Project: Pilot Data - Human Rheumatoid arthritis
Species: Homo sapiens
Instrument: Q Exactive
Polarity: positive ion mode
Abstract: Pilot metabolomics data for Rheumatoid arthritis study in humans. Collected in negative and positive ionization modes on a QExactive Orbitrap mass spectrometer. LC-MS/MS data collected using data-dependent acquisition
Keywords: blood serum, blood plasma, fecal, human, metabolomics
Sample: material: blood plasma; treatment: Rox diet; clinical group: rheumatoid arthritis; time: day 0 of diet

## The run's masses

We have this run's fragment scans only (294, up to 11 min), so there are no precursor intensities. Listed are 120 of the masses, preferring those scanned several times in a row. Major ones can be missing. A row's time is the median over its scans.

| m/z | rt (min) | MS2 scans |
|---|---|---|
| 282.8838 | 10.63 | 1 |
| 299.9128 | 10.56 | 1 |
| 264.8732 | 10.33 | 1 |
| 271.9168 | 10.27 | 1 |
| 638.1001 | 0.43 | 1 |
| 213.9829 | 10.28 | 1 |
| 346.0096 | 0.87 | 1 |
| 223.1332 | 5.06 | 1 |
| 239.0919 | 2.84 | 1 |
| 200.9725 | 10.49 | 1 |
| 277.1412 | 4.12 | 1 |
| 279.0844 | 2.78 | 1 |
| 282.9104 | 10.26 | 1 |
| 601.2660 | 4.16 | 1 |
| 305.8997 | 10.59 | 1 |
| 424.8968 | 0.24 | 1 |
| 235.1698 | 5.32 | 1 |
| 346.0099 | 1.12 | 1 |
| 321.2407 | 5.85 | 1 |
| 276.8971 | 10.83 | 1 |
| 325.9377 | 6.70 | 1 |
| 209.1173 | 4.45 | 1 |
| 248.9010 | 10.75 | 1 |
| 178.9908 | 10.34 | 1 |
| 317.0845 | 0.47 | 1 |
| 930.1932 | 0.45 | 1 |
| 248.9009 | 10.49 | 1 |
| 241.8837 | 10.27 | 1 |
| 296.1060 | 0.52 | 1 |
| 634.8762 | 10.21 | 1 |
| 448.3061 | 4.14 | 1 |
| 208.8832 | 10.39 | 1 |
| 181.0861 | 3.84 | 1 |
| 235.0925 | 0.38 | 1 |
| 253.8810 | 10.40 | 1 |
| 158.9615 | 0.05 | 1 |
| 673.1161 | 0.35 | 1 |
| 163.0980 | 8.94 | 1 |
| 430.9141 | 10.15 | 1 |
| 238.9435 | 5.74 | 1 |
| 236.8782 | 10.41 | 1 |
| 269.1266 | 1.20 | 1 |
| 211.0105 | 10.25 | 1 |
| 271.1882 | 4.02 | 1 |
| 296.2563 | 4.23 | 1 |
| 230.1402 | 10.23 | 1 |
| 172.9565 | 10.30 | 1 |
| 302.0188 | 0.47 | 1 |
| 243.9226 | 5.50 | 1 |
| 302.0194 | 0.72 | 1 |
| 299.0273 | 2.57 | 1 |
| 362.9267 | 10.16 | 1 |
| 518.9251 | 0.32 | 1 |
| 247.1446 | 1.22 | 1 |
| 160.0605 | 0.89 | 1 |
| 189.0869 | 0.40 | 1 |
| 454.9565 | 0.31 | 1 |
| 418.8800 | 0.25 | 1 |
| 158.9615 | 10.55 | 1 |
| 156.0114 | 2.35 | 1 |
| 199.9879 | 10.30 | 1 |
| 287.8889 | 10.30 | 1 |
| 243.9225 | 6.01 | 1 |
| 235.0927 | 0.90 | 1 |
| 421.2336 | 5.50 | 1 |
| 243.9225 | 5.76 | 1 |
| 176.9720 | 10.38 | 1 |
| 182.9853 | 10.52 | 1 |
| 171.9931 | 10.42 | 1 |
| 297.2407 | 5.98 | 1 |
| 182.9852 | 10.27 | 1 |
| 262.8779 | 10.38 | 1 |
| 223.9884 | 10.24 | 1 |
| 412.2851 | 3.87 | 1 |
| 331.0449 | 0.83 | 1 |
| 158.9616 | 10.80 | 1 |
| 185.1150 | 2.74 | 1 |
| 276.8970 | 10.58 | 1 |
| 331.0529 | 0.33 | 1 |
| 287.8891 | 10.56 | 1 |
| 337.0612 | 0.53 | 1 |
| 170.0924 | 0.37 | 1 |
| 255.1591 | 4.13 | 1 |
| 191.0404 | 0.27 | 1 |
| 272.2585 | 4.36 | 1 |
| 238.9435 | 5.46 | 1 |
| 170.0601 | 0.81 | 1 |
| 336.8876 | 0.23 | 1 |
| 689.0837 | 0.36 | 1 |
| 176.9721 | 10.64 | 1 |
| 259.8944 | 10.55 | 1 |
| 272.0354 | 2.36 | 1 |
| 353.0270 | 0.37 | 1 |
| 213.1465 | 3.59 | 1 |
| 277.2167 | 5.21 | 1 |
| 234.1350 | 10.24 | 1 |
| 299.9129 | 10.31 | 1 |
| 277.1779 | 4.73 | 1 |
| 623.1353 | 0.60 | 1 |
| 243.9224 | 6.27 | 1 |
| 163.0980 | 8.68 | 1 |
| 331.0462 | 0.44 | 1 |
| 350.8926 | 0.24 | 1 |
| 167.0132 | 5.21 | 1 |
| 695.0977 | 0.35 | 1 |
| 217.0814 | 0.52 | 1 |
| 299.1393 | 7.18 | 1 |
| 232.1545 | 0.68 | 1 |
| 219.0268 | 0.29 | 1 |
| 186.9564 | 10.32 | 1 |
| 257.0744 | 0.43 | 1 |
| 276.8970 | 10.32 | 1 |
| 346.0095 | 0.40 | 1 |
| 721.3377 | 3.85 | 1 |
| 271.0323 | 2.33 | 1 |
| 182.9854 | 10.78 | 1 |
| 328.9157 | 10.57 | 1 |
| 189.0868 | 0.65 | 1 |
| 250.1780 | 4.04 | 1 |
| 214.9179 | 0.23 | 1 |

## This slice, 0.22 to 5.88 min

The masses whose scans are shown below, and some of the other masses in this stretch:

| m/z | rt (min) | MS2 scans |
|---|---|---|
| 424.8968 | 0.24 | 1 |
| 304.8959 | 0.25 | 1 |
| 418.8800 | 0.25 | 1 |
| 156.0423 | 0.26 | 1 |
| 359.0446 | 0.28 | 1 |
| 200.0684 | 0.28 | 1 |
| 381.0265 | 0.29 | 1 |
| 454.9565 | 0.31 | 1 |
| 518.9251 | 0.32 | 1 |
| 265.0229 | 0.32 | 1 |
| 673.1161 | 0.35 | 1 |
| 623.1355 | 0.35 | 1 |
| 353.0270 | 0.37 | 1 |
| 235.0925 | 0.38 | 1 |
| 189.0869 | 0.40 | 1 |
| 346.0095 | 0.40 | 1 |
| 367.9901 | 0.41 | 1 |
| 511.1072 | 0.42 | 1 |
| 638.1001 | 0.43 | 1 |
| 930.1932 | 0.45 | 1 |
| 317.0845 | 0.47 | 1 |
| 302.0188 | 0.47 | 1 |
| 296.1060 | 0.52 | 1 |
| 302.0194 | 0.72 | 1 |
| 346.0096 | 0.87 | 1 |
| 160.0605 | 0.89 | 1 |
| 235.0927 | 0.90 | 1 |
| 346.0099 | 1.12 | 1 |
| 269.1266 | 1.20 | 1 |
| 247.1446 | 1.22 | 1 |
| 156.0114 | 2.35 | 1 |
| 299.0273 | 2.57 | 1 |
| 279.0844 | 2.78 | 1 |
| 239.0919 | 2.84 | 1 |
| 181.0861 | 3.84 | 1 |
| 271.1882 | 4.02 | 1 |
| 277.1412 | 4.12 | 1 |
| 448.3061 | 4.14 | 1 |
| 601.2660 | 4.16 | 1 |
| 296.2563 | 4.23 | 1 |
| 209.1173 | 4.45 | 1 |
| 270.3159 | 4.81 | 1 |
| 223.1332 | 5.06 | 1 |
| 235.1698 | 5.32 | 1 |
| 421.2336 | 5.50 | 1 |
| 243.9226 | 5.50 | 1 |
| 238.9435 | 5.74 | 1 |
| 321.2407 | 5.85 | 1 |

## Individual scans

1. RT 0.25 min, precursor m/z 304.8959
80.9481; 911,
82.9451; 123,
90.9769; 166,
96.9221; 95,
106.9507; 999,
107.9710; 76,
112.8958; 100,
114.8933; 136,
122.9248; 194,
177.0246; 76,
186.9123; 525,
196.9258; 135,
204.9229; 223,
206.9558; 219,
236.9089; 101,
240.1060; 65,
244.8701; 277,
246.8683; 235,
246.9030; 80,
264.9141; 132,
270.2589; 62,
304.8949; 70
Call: Likely inorganic or metal-containing ion.

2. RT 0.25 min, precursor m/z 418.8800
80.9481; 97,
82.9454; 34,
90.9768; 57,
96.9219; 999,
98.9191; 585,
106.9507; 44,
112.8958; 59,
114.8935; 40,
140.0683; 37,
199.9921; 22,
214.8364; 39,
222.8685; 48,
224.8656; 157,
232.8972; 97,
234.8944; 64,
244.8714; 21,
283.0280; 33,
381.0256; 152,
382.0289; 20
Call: Likely inorganic or metal-containing ion.

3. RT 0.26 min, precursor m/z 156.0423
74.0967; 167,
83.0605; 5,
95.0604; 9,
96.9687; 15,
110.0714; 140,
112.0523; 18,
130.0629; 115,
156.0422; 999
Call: Neutral losses: CO2 to 112.0523. No formula scored well. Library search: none.

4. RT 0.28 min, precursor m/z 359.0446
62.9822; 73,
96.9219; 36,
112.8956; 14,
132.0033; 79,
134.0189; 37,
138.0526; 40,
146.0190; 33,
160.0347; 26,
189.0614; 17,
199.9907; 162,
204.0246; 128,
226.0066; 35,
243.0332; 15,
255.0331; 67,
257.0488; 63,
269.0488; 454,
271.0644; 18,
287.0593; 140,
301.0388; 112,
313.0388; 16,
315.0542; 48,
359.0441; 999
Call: Neutral losses: CO2 to 315.0542. Ranked ion formulas (unconfirmed): C15H11N4O5S+, score 0.57. Top candidate: [M+H]+ of C15H10N4O5S. If C15H11N4O5S+: assigned ions: 315.0542 C14H11N4O3S+, 301.0388 C13H9N4O3S+, 287.0593 C13H11N4O2S+, 271.0644 C13H11N4OS+, 269.0488 C13H9N4OS+, 257.0488 C12H9N4OS+, 146.0190 C3H4N3O4+. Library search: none.

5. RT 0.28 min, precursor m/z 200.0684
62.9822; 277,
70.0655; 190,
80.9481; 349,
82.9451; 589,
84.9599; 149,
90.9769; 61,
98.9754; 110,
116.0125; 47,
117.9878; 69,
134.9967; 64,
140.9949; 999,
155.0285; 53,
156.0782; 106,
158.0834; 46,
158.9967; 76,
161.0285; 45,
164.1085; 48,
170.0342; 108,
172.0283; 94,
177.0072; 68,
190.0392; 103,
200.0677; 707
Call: Composition C7H15KNO3+; not identified further. This ion alone may not settle the call.

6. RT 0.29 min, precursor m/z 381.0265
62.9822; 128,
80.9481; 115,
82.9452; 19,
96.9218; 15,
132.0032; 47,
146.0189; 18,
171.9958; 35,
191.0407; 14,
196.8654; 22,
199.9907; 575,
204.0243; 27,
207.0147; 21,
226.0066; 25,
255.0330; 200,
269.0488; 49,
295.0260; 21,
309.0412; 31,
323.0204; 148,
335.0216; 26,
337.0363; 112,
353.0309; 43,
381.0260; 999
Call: Tentative composition C14H10ClF4N2O4+.
Structure candidates for C14H9ClF4N2O4 [M+H]+, most likely first:
- flufenpyr, Cc1c(C(F)(F)F)cnn(-c2cc(OCC(=O)O)c(Cl)cc2F)c1=O, p=23%
- none of these, p=77%
Peaks:
- 226.0066 C10H6ClFNO2+
- 255.0330 C11H9ClFN2O2+
- 309.0412 C12H10ClF4N2O+ loss of C2O3
- 323.0204 C12H8ClF4N2O2+ loss of C2H2O2
- 335.0216 C13H8ClF4N2O2+ loss of CH2O2
- 337.0363 C13H10ClF4N2O2+ loss of CO2
- 353.0309 C13H10ClF4N2O3+ loss of CO
- 381.0260 C14H10ClF4N2O4+ (precursor)

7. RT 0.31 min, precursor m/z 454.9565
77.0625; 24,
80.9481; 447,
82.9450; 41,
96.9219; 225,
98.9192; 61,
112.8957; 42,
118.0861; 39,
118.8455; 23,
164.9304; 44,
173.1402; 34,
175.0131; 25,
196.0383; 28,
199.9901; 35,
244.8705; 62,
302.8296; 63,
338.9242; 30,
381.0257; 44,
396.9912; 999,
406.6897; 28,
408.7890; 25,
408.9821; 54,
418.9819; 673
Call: Likely inorganic or metal-containing ion.

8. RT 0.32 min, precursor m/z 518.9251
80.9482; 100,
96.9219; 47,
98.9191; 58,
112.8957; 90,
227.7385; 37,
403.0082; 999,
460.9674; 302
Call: Likely inorganic or metal-containing ion.

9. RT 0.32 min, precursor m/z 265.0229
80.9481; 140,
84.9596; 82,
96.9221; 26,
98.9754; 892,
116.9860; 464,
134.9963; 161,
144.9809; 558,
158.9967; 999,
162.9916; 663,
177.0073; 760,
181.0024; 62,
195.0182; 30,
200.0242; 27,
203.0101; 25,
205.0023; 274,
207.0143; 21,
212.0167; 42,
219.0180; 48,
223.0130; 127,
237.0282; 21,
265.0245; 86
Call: Likely calcium adduct ion: CaC7H13O8+.

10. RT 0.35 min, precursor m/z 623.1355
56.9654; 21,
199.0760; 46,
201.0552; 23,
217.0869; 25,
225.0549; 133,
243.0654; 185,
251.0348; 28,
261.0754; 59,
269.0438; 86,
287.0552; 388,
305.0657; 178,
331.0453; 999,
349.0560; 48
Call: Ranked ion formulas (unconfirmed): C38H23O9+, score 0.30. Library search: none.

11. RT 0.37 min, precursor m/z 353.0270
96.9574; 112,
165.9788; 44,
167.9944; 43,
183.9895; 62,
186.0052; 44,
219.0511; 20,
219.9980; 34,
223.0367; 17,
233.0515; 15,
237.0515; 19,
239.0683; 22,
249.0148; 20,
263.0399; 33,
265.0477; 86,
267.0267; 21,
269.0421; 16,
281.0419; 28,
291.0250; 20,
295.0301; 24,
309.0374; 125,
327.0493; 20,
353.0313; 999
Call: Likely calcium adduct ion: CaC10H14N2O8Na+.

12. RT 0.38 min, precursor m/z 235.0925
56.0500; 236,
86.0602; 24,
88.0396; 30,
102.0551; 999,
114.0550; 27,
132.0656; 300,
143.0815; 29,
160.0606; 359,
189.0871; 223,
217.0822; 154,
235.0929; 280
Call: Likely Ethylenediaminetriacetic acid, O=C(O)CNCCN(CC(=O)O)CC(=O)O (C8H14N2O6, [M+H]+). Class: Carboxylic acids and derivatives.
Structure candidates for C8H14N2O6 [M+H]+, most likely first:
- Ethylenediaminetriacetic acid, O=C(O)CNCCN(CC(=O)O)CC(=O)O, p=71%
- none of these, p=29%
Peaks:
- 56.0500 C3H6N+
- 102.0551 C4H8NO2+ (piece *CCNCC(=O)O)
- 132.0656 C5H10NO3+
- 160.0606 C6H10NO4+ (piece *CCN(CC(=O)O)CC(=O)O)
- 189.0871 C7H13N2O4+ loss of CH2O2
- 217.0822 C8H13N2O5+ loss of H2O
- 235.0929 C8H15N2O6+ (precursor)

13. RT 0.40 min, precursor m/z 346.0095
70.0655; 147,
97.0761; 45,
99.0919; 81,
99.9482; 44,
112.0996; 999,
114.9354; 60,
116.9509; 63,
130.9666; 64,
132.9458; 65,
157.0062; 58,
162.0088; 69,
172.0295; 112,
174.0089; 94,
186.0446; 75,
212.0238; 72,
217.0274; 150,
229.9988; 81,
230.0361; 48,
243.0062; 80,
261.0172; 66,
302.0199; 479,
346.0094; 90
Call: Neutral losses: CO2 to 302.0199. No formula scored well. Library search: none.

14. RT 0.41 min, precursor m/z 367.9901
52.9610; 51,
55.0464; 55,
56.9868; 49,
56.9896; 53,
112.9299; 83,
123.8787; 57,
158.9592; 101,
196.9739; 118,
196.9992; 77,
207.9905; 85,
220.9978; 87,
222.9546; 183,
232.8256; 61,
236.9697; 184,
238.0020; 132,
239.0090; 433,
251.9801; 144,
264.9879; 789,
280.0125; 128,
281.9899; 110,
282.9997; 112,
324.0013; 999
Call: Likely metal adduct ion.

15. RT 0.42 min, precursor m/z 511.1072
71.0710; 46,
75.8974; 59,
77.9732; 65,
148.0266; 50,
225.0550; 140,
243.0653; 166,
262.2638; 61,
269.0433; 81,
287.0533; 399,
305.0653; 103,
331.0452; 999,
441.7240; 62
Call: Ranked ion formulas (unconfirmed): C26H23O9S+, score 0.17. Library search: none.

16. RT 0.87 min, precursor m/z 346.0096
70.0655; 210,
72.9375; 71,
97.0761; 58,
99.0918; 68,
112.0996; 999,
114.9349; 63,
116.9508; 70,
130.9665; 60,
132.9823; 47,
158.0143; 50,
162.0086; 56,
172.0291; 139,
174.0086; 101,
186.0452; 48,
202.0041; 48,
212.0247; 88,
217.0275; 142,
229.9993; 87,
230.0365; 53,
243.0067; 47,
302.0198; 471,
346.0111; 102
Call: Neutral losses: CO2 to 302.0198. No formula scored well. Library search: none.

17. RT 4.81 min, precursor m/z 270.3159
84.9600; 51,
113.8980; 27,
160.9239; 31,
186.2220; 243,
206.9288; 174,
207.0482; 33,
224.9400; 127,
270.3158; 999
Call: Composition C18H40N+; not identified further. This scan alone may not settle the call.

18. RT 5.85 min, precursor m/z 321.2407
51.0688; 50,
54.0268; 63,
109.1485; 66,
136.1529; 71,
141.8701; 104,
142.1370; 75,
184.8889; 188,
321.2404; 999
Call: Composition C18H34NaO3+; not identified further. This ion alone may not settle the call.

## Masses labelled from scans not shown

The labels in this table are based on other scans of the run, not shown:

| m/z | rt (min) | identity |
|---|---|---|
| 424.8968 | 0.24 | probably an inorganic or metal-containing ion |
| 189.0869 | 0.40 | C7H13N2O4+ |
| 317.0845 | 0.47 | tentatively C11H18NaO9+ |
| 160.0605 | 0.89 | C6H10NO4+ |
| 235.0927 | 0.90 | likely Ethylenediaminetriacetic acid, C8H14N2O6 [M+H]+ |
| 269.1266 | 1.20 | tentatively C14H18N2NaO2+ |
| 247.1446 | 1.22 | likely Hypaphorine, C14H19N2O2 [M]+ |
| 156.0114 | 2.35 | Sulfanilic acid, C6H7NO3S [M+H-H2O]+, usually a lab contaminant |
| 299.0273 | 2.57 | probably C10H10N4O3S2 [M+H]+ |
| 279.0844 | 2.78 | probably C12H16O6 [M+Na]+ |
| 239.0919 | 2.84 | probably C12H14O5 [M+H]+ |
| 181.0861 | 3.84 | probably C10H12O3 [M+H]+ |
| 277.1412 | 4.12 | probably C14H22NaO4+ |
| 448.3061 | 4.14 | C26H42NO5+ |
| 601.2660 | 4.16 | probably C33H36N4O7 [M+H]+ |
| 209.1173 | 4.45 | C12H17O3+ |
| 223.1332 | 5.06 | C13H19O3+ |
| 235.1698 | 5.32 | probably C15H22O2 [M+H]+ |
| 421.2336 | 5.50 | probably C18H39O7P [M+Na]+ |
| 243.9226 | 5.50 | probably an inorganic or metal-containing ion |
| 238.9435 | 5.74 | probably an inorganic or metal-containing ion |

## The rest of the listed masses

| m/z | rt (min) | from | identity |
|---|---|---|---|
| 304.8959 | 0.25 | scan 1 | probably an inorganic or metal-containing ion |
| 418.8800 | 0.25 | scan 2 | probably an inorganic or metal-containing ion |
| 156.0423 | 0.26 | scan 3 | no label |
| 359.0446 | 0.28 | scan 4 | no label |
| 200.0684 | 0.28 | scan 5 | probably C7H15KNO3+ |
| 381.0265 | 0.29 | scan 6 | tentatively C14H10ClF4N2O4+ |
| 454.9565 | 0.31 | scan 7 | probably an inorganic or metal-containing ion |
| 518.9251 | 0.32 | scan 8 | probably an inorganic or metal-containing ion |
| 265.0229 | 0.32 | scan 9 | probably a calcium adduct ion |
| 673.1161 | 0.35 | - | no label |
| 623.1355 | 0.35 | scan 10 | no label |
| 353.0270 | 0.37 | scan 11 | probably a calcium adduct ion |
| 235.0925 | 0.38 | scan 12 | likely Ethylenediaminetriacetic acid, C8H14N2O6 [M+H]+ |
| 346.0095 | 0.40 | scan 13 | no label |
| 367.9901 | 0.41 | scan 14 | probably a metal adduct ion |
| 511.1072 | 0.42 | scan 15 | no label |
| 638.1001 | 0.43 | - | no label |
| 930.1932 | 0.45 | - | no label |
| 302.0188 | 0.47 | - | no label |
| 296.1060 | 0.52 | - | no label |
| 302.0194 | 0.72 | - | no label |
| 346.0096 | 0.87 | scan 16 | no label |
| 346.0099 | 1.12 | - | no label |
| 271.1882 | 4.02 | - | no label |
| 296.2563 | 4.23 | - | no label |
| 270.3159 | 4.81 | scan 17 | probably C18H40N+ |
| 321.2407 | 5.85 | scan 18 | probably C18H34NaO3+ |